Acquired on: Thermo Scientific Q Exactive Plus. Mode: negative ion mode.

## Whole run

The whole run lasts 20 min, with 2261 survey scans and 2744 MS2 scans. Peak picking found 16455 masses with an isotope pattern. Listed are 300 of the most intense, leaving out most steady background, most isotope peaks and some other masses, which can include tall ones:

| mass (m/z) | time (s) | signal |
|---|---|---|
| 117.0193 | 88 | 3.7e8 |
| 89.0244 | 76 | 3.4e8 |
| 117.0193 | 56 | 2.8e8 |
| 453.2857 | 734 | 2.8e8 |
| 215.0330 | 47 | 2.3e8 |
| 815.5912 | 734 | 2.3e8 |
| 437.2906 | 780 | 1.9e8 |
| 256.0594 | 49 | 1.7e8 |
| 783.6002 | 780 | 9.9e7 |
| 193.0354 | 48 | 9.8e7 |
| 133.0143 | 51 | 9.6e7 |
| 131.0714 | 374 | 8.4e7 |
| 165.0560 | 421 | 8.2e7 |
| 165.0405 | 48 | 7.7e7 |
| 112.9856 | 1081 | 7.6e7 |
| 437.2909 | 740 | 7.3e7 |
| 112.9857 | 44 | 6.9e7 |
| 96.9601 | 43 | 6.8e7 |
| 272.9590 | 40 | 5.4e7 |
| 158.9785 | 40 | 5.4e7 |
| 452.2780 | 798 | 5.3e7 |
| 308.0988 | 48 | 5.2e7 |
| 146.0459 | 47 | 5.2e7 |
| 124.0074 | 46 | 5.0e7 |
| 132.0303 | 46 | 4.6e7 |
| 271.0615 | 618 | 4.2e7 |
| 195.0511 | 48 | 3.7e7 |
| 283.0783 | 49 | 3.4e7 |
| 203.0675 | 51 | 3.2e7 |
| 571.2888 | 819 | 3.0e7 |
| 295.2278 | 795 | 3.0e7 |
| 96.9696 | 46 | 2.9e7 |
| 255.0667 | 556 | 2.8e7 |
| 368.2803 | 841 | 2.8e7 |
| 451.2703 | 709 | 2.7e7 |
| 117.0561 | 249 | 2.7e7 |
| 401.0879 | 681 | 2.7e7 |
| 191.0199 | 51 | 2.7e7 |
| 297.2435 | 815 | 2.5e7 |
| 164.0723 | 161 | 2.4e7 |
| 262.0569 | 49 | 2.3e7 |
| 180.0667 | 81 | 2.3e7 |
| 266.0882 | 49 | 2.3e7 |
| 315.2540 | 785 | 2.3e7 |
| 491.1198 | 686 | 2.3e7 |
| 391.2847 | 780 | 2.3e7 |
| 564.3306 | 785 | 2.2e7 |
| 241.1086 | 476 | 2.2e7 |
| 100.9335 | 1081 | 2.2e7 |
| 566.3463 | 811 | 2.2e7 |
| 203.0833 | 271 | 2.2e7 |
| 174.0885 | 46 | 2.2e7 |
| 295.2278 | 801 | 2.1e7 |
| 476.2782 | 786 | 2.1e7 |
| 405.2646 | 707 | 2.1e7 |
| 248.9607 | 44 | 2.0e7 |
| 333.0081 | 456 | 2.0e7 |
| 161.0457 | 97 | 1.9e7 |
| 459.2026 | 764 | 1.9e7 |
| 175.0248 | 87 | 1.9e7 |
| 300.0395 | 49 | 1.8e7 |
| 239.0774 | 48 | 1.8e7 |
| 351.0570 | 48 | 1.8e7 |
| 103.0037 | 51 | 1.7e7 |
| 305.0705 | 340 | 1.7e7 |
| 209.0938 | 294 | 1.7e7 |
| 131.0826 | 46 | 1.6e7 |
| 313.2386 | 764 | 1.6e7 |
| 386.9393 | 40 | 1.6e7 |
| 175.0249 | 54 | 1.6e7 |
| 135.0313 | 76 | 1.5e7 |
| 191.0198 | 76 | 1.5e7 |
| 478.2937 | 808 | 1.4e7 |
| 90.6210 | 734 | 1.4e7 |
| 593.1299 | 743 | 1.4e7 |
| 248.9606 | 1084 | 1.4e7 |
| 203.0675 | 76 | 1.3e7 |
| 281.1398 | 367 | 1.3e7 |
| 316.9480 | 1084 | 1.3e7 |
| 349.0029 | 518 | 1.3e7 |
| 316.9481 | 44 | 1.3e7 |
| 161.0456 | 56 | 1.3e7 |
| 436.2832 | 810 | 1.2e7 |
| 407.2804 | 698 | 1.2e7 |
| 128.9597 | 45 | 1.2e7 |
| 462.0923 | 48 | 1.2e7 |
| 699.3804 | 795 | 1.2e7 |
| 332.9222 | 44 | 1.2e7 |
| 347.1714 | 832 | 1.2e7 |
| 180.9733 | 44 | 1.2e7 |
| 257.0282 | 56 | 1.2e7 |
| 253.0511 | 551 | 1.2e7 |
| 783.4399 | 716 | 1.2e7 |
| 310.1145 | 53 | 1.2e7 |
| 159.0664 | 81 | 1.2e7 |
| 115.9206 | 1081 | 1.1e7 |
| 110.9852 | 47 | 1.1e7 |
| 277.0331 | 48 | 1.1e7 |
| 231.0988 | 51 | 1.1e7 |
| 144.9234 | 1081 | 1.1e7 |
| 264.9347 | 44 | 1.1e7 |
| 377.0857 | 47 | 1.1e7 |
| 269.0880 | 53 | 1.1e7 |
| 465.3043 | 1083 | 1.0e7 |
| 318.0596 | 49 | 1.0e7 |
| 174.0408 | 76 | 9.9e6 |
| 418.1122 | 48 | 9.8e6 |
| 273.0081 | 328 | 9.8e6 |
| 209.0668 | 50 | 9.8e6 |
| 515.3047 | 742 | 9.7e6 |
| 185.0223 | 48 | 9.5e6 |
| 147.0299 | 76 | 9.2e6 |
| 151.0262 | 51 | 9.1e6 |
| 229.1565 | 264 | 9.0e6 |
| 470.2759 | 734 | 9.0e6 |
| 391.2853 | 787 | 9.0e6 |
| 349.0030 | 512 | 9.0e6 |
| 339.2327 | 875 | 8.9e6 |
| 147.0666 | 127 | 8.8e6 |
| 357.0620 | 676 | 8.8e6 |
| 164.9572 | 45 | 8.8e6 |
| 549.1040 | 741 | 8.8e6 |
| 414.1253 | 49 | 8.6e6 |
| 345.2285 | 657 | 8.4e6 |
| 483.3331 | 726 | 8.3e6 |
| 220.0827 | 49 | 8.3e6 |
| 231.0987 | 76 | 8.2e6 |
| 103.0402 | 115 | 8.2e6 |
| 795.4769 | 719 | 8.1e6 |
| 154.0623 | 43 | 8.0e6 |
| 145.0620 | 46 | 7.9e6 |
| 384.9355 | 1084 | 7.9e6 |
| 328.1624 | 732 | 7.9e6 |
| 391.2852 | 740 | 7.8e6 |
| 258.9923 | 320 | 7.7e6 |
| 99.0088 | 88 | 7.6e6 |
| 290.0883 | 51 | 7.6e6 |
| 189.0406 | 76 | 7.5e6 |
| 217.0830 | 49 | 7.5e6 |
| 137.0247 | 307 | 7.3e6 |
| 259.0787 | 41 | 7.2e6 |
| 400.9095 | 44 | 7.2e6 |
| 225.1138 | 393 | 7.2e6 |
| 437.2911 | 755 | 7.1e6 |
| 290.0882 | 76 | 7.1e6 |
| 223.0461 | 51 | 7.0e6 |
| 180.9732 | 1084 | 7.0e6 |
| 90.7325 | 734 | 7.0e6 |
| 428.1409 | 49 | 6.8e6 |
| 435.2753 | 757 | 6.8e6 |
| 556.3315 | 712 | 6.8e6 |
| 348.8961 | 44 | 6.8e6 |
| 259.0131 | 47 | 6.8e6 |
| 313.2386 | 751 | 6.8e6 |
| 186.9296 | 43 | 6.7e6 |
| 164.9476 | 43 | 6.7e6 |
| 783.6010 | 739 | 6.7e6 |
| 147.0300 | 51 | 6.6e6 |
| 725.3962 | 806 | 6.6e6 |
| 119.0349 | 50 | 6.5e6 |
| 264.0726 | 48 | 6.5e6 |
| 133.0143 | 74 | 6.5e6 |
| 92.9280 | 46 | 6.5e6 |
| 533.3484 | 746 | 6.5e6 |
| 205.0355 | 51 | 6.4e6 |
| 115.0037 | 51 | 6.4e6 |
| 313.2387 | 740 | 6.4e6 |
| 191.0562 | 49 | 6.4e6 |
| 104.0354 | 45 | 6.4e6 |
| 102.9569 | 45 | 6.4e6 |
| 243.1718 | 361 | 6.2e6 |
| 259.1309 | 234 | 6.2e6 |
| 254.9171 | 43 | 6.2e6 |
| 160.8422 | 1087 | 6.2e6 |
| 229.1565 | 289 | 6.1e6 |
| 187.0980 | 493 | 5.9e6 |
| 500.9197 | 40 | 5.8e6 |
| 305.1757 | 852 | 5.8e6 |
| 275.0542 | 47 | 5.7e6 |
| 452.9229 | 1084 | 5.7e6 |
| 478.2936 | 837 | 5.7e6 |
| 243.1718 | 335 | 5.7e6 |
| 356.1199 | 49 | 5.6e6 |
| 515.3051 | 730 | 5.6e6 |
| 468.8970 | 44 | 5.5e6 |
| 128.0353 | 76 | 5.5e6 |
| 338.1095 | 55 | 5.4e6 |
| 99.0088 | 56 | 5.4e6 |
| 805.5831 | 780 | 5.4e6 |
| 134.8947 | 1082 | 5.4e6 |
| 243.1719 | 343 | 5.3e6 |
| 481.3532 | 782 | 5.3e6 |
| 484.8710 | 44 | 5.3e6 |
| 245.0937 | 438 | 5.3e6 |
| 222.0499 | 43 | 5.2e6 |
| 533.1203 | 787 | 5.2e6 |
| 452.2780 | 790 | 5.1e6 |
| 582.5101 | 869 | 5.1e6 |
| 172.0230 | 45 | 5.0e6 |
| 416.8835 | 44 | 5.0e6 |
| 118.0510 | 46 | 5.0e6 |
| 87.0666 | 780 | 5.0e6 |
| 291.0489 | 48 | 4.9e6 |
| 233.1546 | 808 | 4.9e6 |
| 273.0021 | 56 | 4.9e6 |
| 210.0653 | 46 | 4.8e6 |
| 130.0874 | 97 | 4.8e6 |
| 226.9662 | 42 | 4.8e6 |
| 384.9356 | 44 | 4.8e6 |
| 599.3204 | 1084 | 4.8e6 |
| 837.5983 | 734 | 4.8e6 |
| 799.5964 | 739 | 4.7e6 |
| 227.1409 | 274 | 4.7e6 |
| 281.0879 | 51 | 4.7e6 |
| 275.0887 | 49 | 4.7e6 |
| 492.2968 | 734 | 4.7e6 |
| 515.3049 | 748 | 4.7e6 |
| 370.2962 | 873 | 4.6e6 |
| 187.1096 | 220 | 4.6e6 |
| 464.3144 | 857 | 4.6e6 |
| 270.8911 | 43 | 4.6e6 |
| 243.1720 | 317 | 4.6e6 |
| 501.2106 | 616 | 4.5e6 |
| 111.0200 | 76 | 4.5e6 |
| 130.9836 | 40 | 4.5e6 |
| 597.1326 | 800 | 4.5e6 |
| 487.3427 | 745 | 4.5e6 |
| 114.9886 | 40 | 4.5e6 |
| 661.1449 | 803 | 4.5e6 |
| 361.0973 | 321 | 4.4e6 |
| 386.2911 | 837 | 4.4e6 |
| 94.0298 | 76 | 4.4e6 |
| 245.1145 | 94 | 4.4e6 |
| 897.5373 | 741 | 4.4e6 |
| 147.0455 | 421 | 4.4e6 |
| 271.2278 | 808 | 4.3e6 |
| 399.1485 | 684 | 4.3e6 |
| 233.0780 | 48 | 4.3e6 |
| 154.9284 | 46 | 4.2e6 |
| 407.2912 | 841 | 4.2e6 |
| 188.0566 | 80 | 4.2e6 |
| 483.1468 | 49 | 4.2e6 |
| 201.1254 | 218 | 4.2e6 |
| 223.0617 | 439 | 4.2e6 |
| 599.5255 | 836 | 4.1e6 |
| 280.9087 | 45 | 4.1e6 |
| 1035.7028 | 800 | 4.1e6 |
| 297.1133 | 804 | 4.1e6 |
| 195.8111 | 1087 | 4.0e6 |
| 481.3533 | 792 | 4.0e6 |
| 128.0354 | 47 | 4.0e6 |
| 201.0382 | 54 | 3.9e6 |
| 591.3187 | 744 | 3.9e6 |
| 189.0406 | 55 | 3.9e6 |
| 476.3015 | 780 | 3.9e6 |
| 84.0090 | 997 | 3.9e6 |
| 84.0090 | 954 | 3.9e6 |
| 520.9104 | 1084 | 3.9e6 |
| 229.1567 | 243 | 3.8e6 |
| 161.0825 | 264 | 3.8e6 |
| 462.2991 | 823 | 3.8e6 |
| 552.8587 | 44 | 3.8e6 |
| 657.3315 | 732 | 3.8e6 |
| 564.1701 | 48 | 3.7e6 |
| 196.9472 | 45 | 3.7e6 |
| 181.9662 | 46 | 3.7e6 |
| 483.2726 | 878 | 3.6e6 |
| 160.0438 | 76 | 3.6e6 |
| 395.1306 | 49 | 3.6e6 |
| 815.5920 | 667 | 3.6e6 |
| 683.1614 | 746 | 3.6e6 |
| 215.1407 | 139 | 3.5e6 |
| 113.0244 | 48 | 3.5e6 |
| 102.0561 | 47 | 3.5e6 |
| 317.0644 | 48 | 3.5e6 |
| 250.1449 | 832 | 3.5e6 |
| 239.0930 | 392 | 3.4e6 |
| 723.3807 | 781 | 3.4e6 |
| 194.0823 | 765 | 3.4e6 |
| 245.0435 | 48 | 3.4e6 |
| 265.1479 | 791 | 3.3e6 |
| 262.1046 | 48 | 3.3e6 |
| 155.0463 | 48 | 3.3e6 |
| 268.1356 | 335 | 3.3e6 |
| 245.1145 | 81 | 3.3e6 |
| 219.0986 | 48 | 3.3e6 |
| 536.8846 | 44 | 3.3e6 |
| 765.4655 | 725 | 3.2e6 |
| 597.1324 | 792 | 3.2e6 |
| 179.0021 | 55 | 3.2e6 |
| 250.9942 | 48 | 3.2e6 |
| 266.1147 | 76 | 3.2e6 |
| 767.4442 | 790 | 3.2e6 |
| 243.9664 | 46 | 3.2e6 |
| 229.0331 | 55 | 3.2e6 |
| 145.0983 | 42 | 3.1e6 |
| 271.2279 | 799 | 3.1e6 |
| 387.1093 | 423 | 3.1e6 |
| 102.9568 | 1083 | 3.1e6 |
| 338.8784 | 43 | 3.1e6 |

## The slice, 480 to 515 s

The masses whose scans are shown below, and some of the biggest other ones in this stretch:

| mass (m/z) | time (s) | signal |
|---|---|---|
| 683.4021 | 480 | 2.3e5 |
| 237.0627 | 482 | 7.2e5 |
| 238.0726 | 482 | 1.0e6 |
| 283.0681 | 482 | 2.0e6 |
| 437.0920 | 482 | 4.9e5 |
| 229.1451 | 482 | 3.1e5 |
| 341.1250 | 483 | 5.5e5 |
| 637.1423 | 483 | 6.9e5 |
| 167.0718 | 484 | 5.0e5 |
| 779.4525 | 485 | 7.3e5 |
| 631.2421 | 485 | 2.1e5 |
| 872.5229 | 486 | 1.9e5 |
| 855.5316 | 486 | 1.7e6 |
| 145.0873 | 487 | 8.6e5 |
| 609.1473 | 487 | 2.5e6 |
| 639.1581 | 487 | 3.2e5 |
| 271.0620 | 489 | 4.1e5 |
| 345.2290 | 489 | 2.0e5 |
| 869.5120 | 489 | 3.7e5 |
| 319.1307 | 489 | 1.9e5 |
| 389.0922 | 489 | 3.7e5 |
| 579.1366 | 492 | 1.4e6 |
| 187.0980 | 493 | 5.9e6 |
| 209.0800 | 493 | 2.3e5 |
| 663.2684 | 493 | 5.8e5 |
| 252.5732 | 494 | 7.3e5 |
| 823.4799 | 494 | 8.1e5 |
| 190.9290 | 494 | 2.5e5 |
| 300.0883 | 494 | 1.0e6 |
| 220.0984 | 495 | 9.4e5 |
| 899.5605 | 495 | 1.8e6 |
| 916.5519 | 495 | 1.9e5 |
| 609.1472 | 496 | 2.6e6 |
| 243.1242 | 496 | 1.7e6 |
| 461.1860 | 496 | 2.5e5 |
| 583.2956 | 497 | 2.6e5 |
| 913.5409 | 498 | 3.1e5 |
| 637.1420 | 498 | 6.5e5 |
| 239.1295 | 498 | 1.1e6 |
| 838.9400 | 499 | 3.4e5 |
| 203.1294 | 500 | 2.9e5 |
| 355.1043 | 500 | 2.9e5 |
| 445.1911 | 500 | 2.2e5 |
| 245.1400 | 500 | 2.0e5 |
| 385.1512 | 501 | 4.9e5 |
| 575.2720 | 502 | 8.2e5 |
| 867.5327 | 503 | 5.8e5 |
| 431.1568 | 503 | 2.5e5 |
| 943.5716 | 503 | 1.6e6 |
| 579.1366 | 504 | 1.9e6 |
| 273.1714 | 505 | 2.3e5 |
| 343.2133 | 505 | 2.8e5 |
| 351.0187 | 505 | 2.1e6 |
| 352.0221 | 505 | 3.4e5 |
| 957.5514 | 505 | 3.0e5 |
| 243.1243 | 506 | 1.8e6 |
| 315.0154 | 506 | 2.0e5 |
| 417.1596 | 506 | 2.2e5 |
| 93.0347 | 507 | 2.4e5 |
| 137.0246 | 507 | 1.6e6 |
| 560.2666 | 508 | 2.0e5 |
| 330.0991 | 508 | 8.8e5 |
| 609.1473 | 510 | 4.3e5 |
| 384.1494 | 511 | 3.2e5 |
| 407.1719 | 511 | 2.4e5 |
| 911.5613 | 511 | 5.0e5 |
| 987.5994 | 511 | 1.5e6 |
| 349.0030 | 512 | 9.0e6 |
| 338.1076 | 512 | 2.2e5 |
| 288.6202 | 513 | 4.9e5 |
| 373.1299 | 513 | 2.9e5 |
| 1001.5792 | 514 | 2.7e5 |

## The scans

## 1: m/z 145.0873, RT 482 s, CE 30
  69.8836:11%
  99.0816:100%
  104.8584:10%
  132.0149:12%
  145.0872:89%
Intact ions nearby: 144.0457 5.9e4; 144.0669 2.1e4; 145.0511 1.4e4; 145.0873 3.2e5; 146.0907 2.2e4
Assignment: Ion formula C7H13O3-; adduct and structure open.
Assigned peaks:
- 99.0816 = C6H11O-
- 145.0872 = C7H13O3- (precursor)

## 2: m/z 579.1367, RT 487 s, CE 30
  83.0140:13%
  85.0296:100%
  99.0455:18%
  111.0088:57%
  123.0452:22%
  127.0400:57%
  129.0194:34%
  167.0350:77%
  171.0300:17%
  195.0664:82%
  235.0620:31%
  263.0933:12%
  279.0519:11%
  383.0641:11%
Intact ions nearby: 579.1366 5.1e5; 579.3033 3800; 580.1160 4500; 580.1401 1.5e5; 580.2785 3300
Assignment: Likely formula C26H28O15 ([M-H]-, ion C26H27O15-).
Assigned peaks:
- 83.0140 = C4H3O2-
- 85.0296 = C4H5O2-
- 99.0455 = C5H7O2-
- 111.0088 = C5H3O3-
- 123.0452 = C7H7O2-
- 127.0400 = C6H7O3-
- 129.0194 = C5H5O4-
- 167.0350 = C8H7O4-
- 171.0300 = C7H7O5-
- 195.0664 = C10H11O4-
- 235.0620 = C12H11O5-
- 263.0933 = C14H15O5-
- 279.0519 = C13H11O7-
- 383.0641 = C16H15O11-

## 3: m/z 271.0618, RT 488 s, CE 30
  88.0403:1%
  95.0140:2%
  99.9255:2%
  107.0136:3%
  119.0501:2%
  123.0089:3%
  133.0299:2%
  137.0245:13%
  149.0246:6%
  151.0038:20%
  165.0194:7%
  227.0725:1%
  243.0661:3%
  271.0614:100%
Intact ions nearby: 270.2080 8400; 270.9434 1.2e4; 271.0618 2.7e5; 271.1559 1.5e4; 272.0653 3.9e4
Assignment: Likely formula C15H12O5 ([M-H]-, ion C15H11O5-). Likely class: Isoflavonoids.
Structure candidates for C15H12O5 [M-H]-, most likely first:
- 7,8-dihydroxy-3-(4-hydroxyphenyl)-3,4-dihydrochromen-2-one, O=C1Oc2c(ccc(O)c2O)CC1c1ccc(O)cc1 0.25
- 6,7-dihydroxy-3-(4-hydroxyphenyl)-3,4-dihydrochromen-2-one, O=C1Oc2cc(O)c(O)cc2CC1c1ccc(O)cc1 0.18
- 6-Hydroxydihydrodaidzein, O=C1c2cc(O)c(O)cc2OCC1c1ccc(O)cc1 0.14
- 8-Hydroxydihydrodaidzein, O=C1c2ccc(O)c(O)c2OCC1c1ccc(O)cc1 0.11
- 5,6-dihydroxy-2-(4-hydroxyphenyl)-4H-chromen-3-one, O=C1Cc2c(ccc(O)c2O)OC1c1ccc(O)cc1 0.10
- not listed 0.22
Assigned peaks:
- 95.0140 = C5H3O2-
- 119.0501 = C8H7O-
- 133.0299 = C8H5O2-
- 137.0245 = C7H5O3-
- 149.0246 = C8H5O3-
- 165.0194 = C8H5O4-
- 227.0725 = C14H11O3-
- 243.0661 = C14H11O4-
- 271.0614 = C15H11O5- (precursor)

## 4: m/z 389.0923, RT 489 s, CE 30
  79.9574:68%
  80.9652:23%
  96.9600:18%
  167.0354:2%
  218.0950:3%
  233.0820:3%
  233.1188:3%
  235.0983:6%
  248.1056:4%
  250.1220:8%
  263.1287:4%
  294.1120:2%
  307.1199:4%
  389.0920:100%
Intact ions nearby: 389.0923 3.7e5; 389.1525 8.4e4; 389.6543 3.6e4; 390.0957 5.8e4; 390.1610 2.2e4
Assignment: Likely formula C16H22O9S ([M-H]-, ion C16H21O9S-).
Assigned peaks:
- 80.9652 = HO3S-
- 96.9600 = HO4S-
- 233.0820 = C13H13O4-
- 233.1188 = C14H17O3-
- 235.0983 = C13H15O4-
- 250.1220 = C14H18O4-•
- 263.1287 = C15H19O4-
- 307.1199 = C16H19O6-
- 389.0920 = C16H21O9S- (precursor)

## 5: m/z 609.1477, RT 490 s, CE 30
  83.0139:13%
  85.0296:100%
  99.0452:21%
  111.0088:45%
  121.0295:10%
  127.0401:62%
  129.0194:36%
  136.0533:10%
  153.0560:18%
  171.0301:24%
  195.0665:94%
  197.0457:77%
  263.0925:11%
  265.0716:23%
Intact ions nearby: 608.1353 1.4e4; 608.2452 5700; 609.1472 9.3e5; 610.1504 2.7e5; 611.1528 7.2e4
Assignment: Likely formula C27H30O16 ([M-H]-, ion C27H29O16-). Likely class: Tannins.
Assigned peaks:
- 83.0139 = C4H3O2-
- 85.0296 = C4H5O2-
- 99.0452 = C5H7O2-
- 111.0088 = C5H3O3-
- 121.0295 = C7H5O2-
- 127.0401 = C6H7O3-
- 129.0194 = C5H5O4-
- 136.0533 = C8H8O2-•
- 153.0560 = C8H9O3-
- 171.0301 = C7H7O5-
- 195.0665 = C10H11O4-
- 197.0457 = C9H9O5-
- 263.0925 = C14H15O5-
- 265.0716 = C13H13O6-

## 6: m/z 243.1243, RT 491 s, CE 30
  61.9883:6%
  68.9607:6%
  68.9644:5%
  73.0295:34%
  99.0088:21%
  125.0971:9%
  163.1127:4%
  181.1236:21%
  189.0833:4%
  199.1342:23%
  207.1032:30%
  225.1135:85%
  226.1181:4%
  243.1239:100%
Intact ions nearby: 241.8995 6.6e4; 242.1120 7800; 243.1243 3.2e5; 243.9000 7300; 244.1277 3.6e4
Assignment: Likely formula C12H20O5 ([M-H]-, ion C12H19O5-).
Assigned peaks:
- 73.0295 = C3H5O2-
- 99.0088 = C4H3O3-
- 125.0971 = C8H13O-
- 163.1127 = C11H15O-
- 181.1236 = C11H17O2-
- 199.1342 = C11H19O3-
- 207.1032 = C12H15O3-
- 225.1135 = C12H17O4-
- 243.1239 = C12H19O5- (precursor)

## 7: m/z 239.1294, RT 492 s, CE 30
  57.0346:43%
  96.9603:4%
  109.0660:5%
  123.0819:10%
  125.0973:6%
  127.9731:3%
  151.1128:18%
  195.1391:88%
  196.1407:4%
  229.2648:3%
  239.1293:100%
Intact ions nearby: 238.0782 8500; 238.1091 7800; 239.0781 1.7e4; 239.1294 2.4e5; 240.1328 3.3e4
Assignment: Likely formula C13H20O4 ([M-H]-, ion C13H19O4-).
Assigned peaks:
- 57.0346 = C3H5O-
- 109.0660 = C7H9O-
- 123.0819 = C8H11O-
- 125.0973 = C8H13O-
- 151.1128 = C10H15O-
- 195.1391 = C12H19O2-
- 239.1293 = C13H19O4- (precursor)

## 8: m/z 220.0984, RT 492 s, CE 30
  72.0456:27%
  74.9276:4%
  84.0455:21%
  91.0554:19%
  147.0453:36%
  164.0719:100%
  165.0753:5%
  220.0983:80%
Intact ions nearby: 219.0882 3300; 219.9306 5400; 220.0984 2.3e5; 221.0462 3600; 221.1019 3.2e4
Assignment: Ion formula C12H14NO3-; adduct and structure open. Likely class: Carboxylic acids and derivatives.
Assigned peaks:
- 72.0456 = C3H6NO-
- 84.0455 = C4H6NO-
- 91.0554 = C7H7-
- 147.0453 = C9H7O2-
- 164.0719 = C9H10NO2-
- 220.0983 = C12H14NO3- (precursor)

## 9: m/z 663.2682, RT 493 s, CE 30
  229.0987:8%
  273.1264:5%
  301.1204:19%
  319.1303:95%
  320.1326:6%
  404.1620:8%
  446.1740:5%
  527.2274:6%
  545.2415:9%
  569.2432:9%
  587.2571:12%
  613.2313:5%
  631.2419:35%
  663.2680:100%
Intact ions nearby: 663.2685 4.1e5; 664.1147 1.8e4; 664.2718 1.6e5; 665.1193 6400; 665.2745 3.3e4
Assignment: Likely formula C34H40N4O10 ([M-H]-, ion C34H39N4O10-).
Assigned peaks:
- 229.0987 = C13H13N2O2-
- 301.1204 = C16H17N2O4-
- 319.1303 = C16H19N2O5-
- 404.1620 = C23H22N3O4-
- 569.2432 = C32H33N4O6-
- 613.2313 = C33H33N4O8-
- 631.2419 = C33H35N4O9-
- 663.2680 = C34H39N4O10- (precursor)

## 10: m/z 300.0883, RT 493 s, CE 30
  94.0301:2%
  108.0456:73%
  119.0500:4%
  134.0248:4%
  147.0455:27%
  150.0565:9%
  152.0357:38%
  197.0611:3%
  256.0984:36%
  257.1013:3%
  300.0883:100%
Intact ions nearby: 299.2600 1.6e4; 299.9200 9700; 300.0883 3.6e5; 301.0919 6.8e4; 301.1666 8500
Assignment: Ion formula C16H14NO5-; adduct and structure open. Likely class: Carboxylic acids and derivatives.
Assigned peaks:
- 108.0456 = C6H6NO-
- 119.0500 = C8H7O-
- 134.0248 = C7H4NO2-
- 147.0455 = C9H7O2-
- 150.0565 = C8H8NO2-
- 152.0357 = C7H6NO3-
- 256.0984 = C15H14NO3-
- 300.0883 = C16H14NO5- (precursor)

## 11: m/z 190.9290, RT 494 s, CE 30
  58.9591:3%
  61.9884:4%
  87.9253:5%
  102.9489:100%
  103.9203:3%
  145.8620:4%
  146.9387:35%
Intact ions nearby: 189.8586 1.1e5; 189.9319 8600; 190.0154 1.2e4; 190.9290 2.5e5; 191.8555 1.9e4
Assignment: Reads as inorganic or metal-containing ion.

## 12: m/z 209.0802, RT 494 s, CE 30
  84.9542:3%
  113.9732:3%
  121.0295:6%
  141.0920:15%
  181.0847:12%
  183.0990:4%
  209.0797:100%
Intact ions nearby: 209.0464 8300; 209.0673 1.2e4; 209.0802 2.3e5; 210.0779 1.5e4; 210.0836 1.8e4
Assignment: Best ion formula, uncertain: C9H14NaO4-. This ion alone may not settle the call.
Assigned peaks:
- 121.0295 = C7H5O2-
- 141.0920 = C8H13O2-
- 181.0847 = C8H14NaO3-
- 209.0797 = C9H14NaO4- (precursor)

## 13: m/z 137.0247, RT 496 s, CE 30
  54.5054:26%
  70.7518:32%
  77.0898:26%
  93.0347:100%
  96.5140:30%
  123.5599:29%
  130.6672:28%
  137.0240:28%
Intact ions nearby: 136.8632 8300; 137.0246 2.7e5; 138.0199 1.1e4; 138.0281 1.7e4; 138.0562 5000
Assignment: Ion formula C7H5O3-; adduct and structure open. A better scan would help confirm this. Some main peaks are unassigned, so the spectrum may be mixed.

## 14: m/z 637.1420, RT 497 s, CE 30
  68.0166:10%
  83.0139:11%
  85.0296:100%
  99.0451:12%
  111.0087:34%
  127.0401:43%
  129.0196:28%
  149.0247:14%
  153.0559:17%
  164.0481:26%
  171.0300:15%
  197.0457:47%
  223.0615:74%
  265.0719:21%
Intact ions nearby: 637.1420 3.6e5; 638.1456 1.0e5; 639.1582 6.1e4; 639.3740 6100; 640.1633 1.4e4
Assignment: Likely formula C28H30O17 ([M-H]-, ion C28H29O17-).
Assigned peaks:
- 83.0139 = C4H3O2-
- 85.0296 = C4H5O2-
- 99.0451 = C5H7O2-
- 111.0087 = C5H3O3-
- 127.0401 = C6H7O3-
- 129.0196 = C5H5O4-
- 149.0247 = C8H5O3-
- 153.0559 = C8H9O3-
- 164.0481 = C9H8O3-•
- 171.0300 = C7H7O5-
- 197.0457 = C9H9O5-
- 223.0615 = C11H11O5-
- 265.0719 = C13H13O6-

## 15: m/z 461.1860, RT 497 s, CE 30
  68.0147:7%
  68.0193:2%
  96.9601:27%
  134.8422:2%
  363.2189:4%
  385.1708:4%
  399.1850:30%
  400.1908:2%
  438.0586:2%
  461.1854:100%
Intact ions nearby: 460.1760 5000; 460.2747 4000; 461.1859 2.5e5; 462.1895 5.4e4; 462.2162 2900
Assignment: Likely formula C21H34O9S ([M-H]-, ion C21H33O9S-). Likely class: Steroids and steroid derivatives.
Assigned peaks:
- 96.9601 = HO4S-
- 363.2189 = C21H31O5-
- 385.1708 = C19H29O6S-
- 399.1850 = C20H31O6S-
- 461.1854 = C21H33O9S- (precursor)

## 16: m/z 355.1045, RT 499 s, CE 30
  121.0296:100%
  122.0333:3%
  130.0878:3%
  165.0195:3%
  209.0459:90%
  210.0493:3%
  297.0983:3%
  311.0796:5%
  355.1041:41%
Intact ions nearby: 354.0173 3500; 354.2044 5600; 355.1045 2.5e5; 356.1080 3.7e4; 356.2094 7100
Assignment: Likely formula C16H20O9 ([M-H]-, ion C16H19O9-). Likely class: Benzene and substituted derivatives.
Structure candidates for C16H20O9 [M-H]-, most likely first:
- O=C(O)COCCOCCOC(=O)c1ccc(C(=O)OCCO)cc1 (in silico) 0.14
- not listed 0.86
Assigned peaks:
- 121.0296 = C7H5O2-
- 209.0459 = C10H9O5-
- 355.1041 = C16H19O9- (precursor)

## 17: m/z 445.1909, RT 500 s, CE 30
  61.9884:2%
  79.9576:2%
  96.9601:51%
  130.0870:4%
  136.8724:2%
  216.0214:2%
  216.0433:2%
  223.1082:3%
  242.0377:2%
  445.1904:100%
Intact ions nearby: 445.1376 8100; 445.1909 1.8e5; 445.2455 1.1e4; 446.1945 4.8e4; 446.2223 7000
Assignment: Likely formula C21H34O8S ([M-H]-, ion C21H33O8S-). Likely class: Steroids and steroid derivatives. A better scan would help confirm this.
Structure candidates for C21H34O8S [M-H]-, most likely first:
- CC12CCC(O)CC1CCC1C2C(OS(=O)(=O)O)CC2(C)C1CCC2(O)C(=O)CO (in silico) 0.06
- Ptilosteroid A, C=CC1C(O)C(O)C2C3CCC4C(O)C(O)C(OS(=O)(=O)O)CC4(C)C3CCC12C 0.04
- CC12CCC(OS(=O)(=O)O)CC1CCC1C2C(O)CC2(C)C1CCC2(O)C(=O)CO (in silico) 0.03
- not listed 0.87
Assigned peaks:
- 96.9601 = HO4S-
- 445.1904 = C21H33O8S- (precursor)

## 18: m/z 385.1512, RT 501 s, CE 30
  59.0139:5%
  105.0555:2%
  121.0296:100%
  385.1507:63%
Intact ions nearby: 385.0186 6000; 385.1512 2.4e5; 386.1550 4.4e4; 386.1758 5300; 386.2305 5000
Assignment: Likely formula C18H26O9 ([M-H]-, ion C18H25O9-). Likely class: Benzene and substituted derivatives.
Structure candidates for C18H26O9 [M-H]-, most likely first:
- O=C(O)c1ccc(C(=O)OCCOCCOCCOCCOCCO)cc1 (in silico) 0.11
- O=C(O)c1ccccc1C(=O)OCCOCCOCCOCCOCCO (in silico) 0.07
- O=C(OCCOCCO)c1ccccc1C(=O)OCCOCCOCCO 0.03
- not listed 0.79
Assigned peaks:
- 59.0139 = C2H3O2-
- 121.0296 = C7H5O2-
- 385.1507 = C18H25O9- (precursor)

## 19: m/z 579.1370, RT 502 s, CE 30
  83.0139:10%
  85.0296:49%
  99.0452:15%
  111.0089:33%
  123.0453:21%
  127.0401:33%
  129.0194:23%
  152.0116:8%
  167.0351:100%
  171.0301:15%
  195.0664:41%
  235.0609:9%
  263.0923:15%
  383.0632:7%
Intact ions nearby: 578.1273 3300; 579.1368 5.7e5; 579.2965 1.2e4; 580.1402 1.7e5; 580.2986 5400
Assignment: Likely formula C26H28O15 ([M-H]-, ion C26H27O15-).
Assigned peaks:
- 83.0139 = C4H3O2-
- 85.0296 = C4H5O2-
- 99.0452 = C5H7O2-
- 111.0089 = C5H3O3-
- 123.0453 = C7H7O2-
- 127.0401 = C6H7O3-
- 129.0194 = C5H5O4-
- 167.0351 = C8H7O4-
- 171.0301 = C7H7O5-
- 195.0664 = C10H11O4-
- 235.0609 = C12H11O5-
- 263.0923 = C14H15O5-
- 383.0632 = C16H15O11-

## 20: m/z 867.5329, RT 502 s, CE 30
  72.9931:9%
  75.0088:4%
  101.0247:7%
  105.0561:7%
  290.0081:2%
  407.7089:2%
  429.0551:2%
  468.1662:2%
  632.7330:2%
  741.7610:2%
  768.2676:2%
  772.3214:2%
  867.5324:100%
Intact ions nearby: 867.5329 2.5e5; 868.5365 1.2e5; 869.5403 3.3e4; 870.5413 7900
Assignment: Formula: undetermined. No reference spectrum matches.

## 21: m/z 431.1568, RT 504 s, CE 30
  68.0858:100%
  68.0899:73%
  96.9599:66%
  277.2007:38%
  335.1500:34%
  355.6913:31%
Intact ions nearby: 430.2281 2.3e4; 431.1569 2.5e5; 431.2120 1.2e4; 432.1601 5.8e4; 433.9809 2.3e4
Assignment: Elutes with scan 18, and the two masses fit one molecule, C18H26O9, as [M-H]- there and [M+HCOO]- here. The ion is then C19H27O11-.

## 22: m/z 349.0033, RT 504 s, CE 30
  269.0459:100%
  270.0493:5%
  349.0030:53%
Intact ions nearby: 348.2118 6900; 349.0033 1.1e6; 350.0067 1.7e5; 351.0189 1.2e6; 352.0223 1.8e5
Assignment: Likely formula C15H10O8S ([M-H]-, ion C15H9O8S-).
Assigned peaks:
- 269.0459 = C15H9O5-
- 349.0030 = C15H9O8S- (precursor)

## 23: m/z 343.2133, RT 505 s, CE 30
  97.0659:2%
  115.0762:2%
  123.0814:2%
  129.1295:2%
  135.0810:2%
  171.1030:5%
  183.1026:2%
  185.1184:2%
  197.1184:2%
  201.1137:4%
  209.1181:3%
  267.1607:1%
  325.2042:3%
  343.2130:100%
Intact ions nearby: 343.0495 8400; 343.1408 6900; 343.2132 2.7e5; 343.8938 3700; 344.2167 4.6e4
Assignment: Ion formula C18H31O6-; adduct and structure open. Likely class: Fatty Acyls.
Assigned peaks:
- 97.0659 = C6H9O-
- 115.0762 = C6H11O2-
- 123.0814 = C8H11O-
- 129.1295 = C8H17O-
- 135.0810 = C9H11O-
- 171.1030 = C9H15O3-
- 183.1026 = C10H15O3-
- 185.1184 = C10H17O3-
- 197.1184 = C11H17O3-
- 201.1137 = C10H17O4-
- 209.1181 = C12H17O3-
- 267.1607 = C15H23O4-
- 343.2130 = C18H31O6- (precursor)

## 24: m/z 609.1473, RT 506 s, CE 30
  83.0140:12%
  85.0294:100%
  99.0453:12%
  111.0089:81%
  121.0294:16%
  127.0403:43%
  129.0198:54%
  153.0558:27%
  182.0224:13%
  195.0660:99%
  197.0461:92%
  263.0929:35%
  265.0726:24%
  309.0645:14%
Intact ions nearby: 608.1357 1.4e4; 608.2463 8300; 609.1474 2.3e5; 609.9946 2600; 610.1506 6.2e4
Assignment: Likely formula C27H30O16 ([M-H]-, ion C27H29O16-). Likely class: Tannins.
Assigned peaks:
- 83.0140 = C4H3O2-
- 85.0294 = C4H5O2-
- 99.0453 = C5H7O2-
- 111.0089 = C5H3O3-
- 121.0294 = C7H5O2-
- 127.0403 = C6H7O3-
- 129.0198 = C5H5O4-
- 153.0558 = C8H9O3-
- 182.0224 = C8H6O5-•
- 195.0660 = C10H11O4-
- 197.0461 = C9H9O5-
- 263.0929 = C14H15O5-
- 265.0726 = C13H13O6-

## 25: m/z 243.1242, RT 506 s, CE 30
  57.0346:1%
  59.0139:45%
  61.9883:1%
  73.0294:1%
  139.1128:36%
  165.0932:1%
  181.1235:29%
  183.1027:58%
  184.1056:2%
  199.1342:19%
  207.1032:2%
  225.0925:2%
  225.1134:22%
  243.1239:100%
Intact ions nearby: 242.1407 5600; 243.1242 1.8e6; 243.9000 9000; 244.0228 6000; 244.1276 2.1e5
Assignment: Ion formula C12H19O5-; adduct and structure open.
Assigned peaks:
- 59.0139 = C2H3O2-
- 139.1128 = C9H15O-
- 181.1235 = C11H17O2-
- 183.1027 = C10H15O3-
- 199.1342 = C11H19O3-
- 225.1134 = C12H17O4-
- 243.1239 = C12H19O5- (precursor)

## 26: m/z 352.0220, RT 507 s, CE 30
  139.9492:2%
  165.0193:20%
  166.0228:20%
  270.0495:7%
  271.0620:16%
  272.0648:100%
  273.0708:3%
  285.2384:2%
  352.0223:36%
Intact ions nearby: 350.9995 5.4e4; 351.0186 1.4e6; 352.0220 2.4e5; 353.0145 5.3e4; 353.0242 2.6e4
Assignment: Best ion formula, uncertain: C14H8F2N3O4S-.
Structure candidates for C14H9F2N3O4S [M-H]-, most likely first:
- O=S(=O)(O)c1cc(O)c2ccc(Nc3cc(F)nc(F)n3)cc2c1 0.46
- O=C(c1c(F)ccc(NS(=O)(=O)O)c1F)c1c[nH]c2ncccc12 0.04
- not listed 0.50
Assigned peaks:
- 166.0228 = C7H2F2N3-
- 270.0495 = C14H6F2N3O-
- 272.0648 = C14H8F2N3O-
- 352.0223 = C14H8F2N3O4S- (precursor)

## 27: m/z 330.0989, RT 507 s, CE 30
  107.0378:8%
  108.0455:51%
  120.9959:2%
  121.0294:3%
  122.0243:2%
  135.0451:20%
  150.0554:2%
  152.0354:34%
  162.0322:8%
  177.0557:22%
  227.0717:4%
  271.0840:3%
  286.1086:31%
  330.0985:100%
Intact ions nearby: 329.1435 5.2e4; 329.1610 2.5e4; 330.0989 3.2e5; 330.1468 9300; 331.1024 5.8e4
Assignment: Ion formula C17H16NO6-; adduct and structure open. Likely class: Benzene and substituted derivatives.
Assigned peaks:
- 107.0378 = C6H5NO-•
- 108.0455 = C6H6NO-
- 121.0294 = C7H5O2-
- 122.0243 = C6H4NO2-
- 135.0451 = C8H7O2-
- 150.0554 = C8H8NO2-
- 152.0354 = C7H6NO3-
- 162.0322 = C9H6O3-•
- 177.0557 = C10H9O3-
- 227.0717 = C14H11O3-
- 286.1086 = C16H16NO4-
- 330.0985 = C17H16NO6- (precursor)

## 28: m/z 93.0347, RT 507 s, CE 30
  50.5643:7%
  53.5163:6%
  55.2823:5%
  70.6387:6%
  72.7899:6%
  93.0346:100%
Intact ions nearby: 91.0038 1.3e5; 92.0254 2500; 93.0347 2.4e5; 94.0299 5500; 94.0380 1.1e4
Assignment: Appears at about the same time as scan 13, whose fragments include this mass, so it may be a piece broken off in the ion source. From this scan alone: Best ion formula, uncertain: C6H5O-. May be an in-source fragment.

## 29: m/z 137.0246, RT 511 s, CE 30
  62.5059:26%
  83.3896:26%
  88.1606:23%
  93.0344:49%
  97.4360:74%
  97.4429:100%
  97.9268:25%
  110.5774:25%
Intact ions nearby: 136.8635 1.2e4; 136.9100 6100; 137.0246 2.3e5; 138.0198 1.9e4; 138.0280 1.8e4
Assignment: Ion formula C7H5O3-; adduct and structure open. A better scan would help confirm this. Some main peaks are unassigned, so the spectrum may be mixed.

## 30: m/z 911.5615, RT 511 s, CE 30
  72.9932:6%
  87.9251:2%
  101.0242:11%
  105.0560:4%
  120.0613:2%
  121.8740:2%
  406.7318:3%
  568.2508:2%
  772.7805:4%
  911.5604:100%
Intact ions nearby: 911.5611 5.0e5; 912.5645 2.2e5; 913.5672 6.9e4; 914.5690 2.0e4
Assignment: Formula: undetermined. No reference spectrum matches.

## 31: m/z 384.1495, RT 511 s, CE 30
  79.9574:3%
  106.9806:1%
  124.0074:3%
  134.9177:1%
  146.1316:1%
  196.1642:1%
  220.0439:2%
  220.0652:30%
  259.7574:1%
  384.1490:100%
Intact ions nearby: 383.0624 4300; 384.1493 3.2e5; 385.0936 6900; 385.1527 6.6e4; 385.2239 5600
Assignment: Ranked ion formulas (unconfirmed): C18H26NO6S-, score 0.87. If right, neutral C18H27NO6S, [M-H]-. Assuming C18H26NO6S-: assigned product ions: 220.0652 C8H14NO4S-, 220.0439 C11H10NO2S-, 124.0074 C2H6NO3S-, 106.9806 C2H3O3S-. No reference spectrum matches.

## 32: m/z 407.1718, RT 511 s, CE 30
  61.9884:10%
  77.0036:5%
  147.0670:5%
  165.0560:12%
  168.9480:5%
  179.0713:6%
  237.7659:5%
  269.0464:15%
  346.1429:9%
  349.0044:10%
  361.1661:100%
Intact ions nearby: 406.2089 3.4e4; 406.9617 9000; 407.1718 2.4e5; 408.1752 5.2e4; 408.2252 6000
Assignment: Ion formula C21H27O8-; adduct and structure open. Likely class: Dibenzylbutane lignans.
Assigned peaks:
- 147.0670 = C6H11O4-
- 165.0560 = C9H9O3-
- 179.0713 = C10H11O3-
- 361.1661 = C20H25O6-

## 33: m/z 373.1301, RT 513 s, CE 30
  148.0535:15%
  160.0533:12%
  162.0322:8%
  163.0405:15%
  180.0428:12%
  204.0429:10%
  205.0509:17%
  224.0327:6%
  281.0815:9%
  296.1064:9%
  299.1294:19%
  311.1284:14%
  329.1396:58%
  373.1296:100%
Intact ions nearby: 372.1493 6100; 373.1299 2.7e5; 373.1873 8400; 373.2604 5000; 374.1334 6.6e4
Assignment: Likely formula C20H22O7 ([M-H]-, ion C20H21O7-).
Structure candidates for C20H22O7 [M-H]-, most likely first:
- Nortrachelogenin, COc1cc(CC2COC(=O)C2(O)Cc2ccc(O)c(OC)c2)ccc1O 0.15
- isohydroxymatairesinol, COc1cc(CC2C(=O)OC(c3ccc(O)c(OC)c3)C2CO)ccc1O 0.04
- not listed 0.81
Assigned peaks:
- 148.0535 = C9H8O2-•
- 160.0533 = C10H8O2-•
- 162.0322 = C9H6O3-•
- 163.0405 = C9H7O3-
- 180.0428 = C9H8O4-•
- 204.0429 = C11H8O4-•
- 205.0509 = C11H9O4-
- 281.0815 = C17H13O4-
- 296.1064 = C18H16O4-•
- 299.1294 = C18H19O4-
- 311.1284 = C19H19O4-
- 329.1396 = C19H21O5-
- 373.1296 = C20H21O7- (precursor)

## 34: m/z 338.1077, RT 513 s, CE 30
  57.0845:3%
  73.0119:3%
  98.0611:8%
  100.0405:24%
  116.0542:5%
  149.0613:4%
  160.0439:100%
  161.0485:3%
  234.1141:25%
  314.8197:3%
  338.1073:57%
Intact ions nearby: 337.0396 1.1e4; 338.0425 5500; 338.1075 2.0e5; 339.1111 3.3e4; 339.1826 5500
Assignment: Best ion formula, uncertain: C16H20NO5S-.
Structure candidates for C16H21NO5S [M-H]-, most likely first:
- COc1ccc(CC(=O)N2CCSCC2CC(=O)O)cc1OC 0.20
- COc1ccc(OC)c(CC(=O)N2CCSCC2CC(=O)O)c1 0.08
- COc1cccc(OC)c1CC(=O)N1CCSCC1CC(=O)O 0.05
- not listed 0.67
Assigned peaks:
- 98.0611 = C5H8NO-
- 100.0405 = C4H6NO2-
- 116.0542 = C5H10NS-
- 149.0613 = C9H9O2-
- 160.0439 = C6H10NO2S-
- 234.1141 = C13H16NO3-
- 338.1073 = C16H20NO5S- (precursor)

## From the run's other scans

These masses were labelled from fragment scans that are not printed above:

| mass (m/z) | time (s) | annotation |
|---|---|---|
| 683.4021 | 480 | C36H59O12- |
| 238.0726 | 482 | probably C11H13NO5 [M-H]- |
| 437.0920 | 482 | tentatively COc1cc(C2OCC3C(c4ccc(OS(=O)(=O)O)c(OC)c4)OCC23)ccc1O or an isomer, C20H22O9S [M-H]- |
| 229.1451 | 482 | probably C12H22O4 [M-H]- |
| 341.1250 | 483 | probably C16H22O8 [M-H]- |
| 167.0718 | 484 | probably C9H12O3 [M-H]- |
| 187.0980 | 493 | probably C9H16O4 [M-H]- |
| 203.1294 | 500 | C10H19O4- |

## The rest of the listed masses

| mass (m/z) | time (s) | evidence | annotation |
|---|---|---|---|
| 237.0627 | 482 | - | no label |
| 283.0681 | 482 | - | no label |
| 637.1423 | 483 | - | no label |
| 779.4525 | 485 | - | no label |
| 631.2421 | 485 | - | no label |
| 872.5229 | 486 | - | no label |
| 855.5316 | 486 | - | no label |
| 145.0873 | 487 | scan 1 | C7H13O3- |
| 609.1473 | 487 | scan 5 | probably C27H30O16 [M-H]- |
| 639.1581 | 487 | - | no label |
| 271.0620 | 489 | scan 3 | probably C15H12O5 [M-H]- |
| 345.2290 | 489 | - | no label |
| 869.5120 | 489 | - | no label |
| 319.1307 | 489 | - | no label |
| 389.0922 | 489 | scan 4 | probably C16H22O9S [M-H]- |
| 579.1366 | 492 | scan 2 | probably C26H28O15 [M-H]- |
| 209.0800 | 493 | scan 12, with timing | probably [M+Na-2H]- of the molecule that gives 187.0980 (C9H16O4) |
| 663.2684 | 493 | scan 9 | probably C34H40N4O10 [M-H]- |
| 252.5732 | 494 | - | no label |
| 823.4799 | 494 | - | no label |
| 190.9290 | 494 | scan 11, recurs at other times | probably an inorganic or metal-containing ion (perhaps background, or a peak's tail) |
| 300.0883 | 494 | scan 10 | C16H14NO5- |
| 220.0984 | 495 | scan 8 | C12H14NO3- |
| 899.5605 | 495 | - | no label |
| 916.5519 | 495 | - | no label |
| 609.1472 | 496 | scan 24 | probably C27H30O16 [M-H]- |
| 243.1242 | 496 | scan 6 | probably C12H20O5 [M-H]- |
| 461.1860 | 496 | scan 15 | probably C21H34O9S [M-H]- |
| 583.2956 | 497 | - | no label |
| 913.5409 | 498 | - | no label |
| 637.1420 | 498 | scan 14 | probably C28H30O17 [M-H]- |
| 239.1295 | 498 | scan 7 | probably C13H20O4 [M-H]- |
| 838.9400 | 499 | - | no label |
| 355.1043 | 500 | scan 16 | probably C16H20O9 [M-H]- |
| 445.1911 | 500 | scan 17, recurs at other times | probably C21H34O8S [M-H]- (perhaps background, or a peak's tail) |
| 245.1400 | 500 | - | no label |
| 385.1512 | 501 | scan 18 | probably C18H26O9 [M-H]- |
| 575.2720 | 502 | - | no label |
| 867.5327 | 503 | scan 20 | no label |
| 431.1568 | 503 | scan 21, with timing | probably [M+HCOO]- of the molecule that gives 385.1512 (C18H26O9) |
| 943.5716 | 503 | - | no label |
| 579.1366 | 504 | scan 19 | probably C26H28O15 [M-H]- |
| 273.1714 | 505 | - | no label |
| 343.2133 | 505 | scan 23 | C18H31O6- |
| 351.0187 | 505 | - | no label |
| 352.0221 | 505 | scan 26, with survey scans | probably an isotope peak of 351.0187, and not the ion that its scan alone suggests |
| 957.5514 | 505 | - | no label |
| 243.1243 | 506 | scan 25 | C12H19O5- |
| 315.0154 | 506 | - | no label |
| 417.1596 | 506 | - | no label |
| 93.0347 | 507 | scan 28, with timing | C6H5O-, probably an in-source fragment of the molecule that gives 137.0246 (C7H5O3-) |
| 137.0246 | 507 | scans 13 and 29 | probably C7H5O3- (the spectrum may be mixed) |
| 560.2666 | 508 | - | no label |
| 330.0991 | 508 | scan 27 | C17H16NO6- |
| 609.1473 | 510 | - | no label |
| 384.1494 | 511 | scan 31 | no label |
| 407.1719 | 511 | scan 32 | C21H27O8- |
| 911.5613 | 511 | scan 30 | no label |
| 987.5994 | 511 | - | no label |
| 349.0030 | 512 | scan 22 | probably C15H10O8S [M-H]- |
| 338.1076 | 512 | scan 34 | tentatively C16H20NO5S- |
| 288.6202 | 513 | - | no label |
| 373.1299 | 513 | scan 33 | probably C20H22O7 [M-H]- |
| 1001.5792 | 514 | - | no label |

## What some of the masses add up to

- At 493 s, 2 masses probably come from one molecule, C9H16O4: 187.0980 [M-H]- and 209.0800 [M+Na-2H]-.
- At 501 s, 2 masses probably come from one molecule, C18H26O9: 385.1512 [M-H]- and 431.1568 [M+HCOO]-.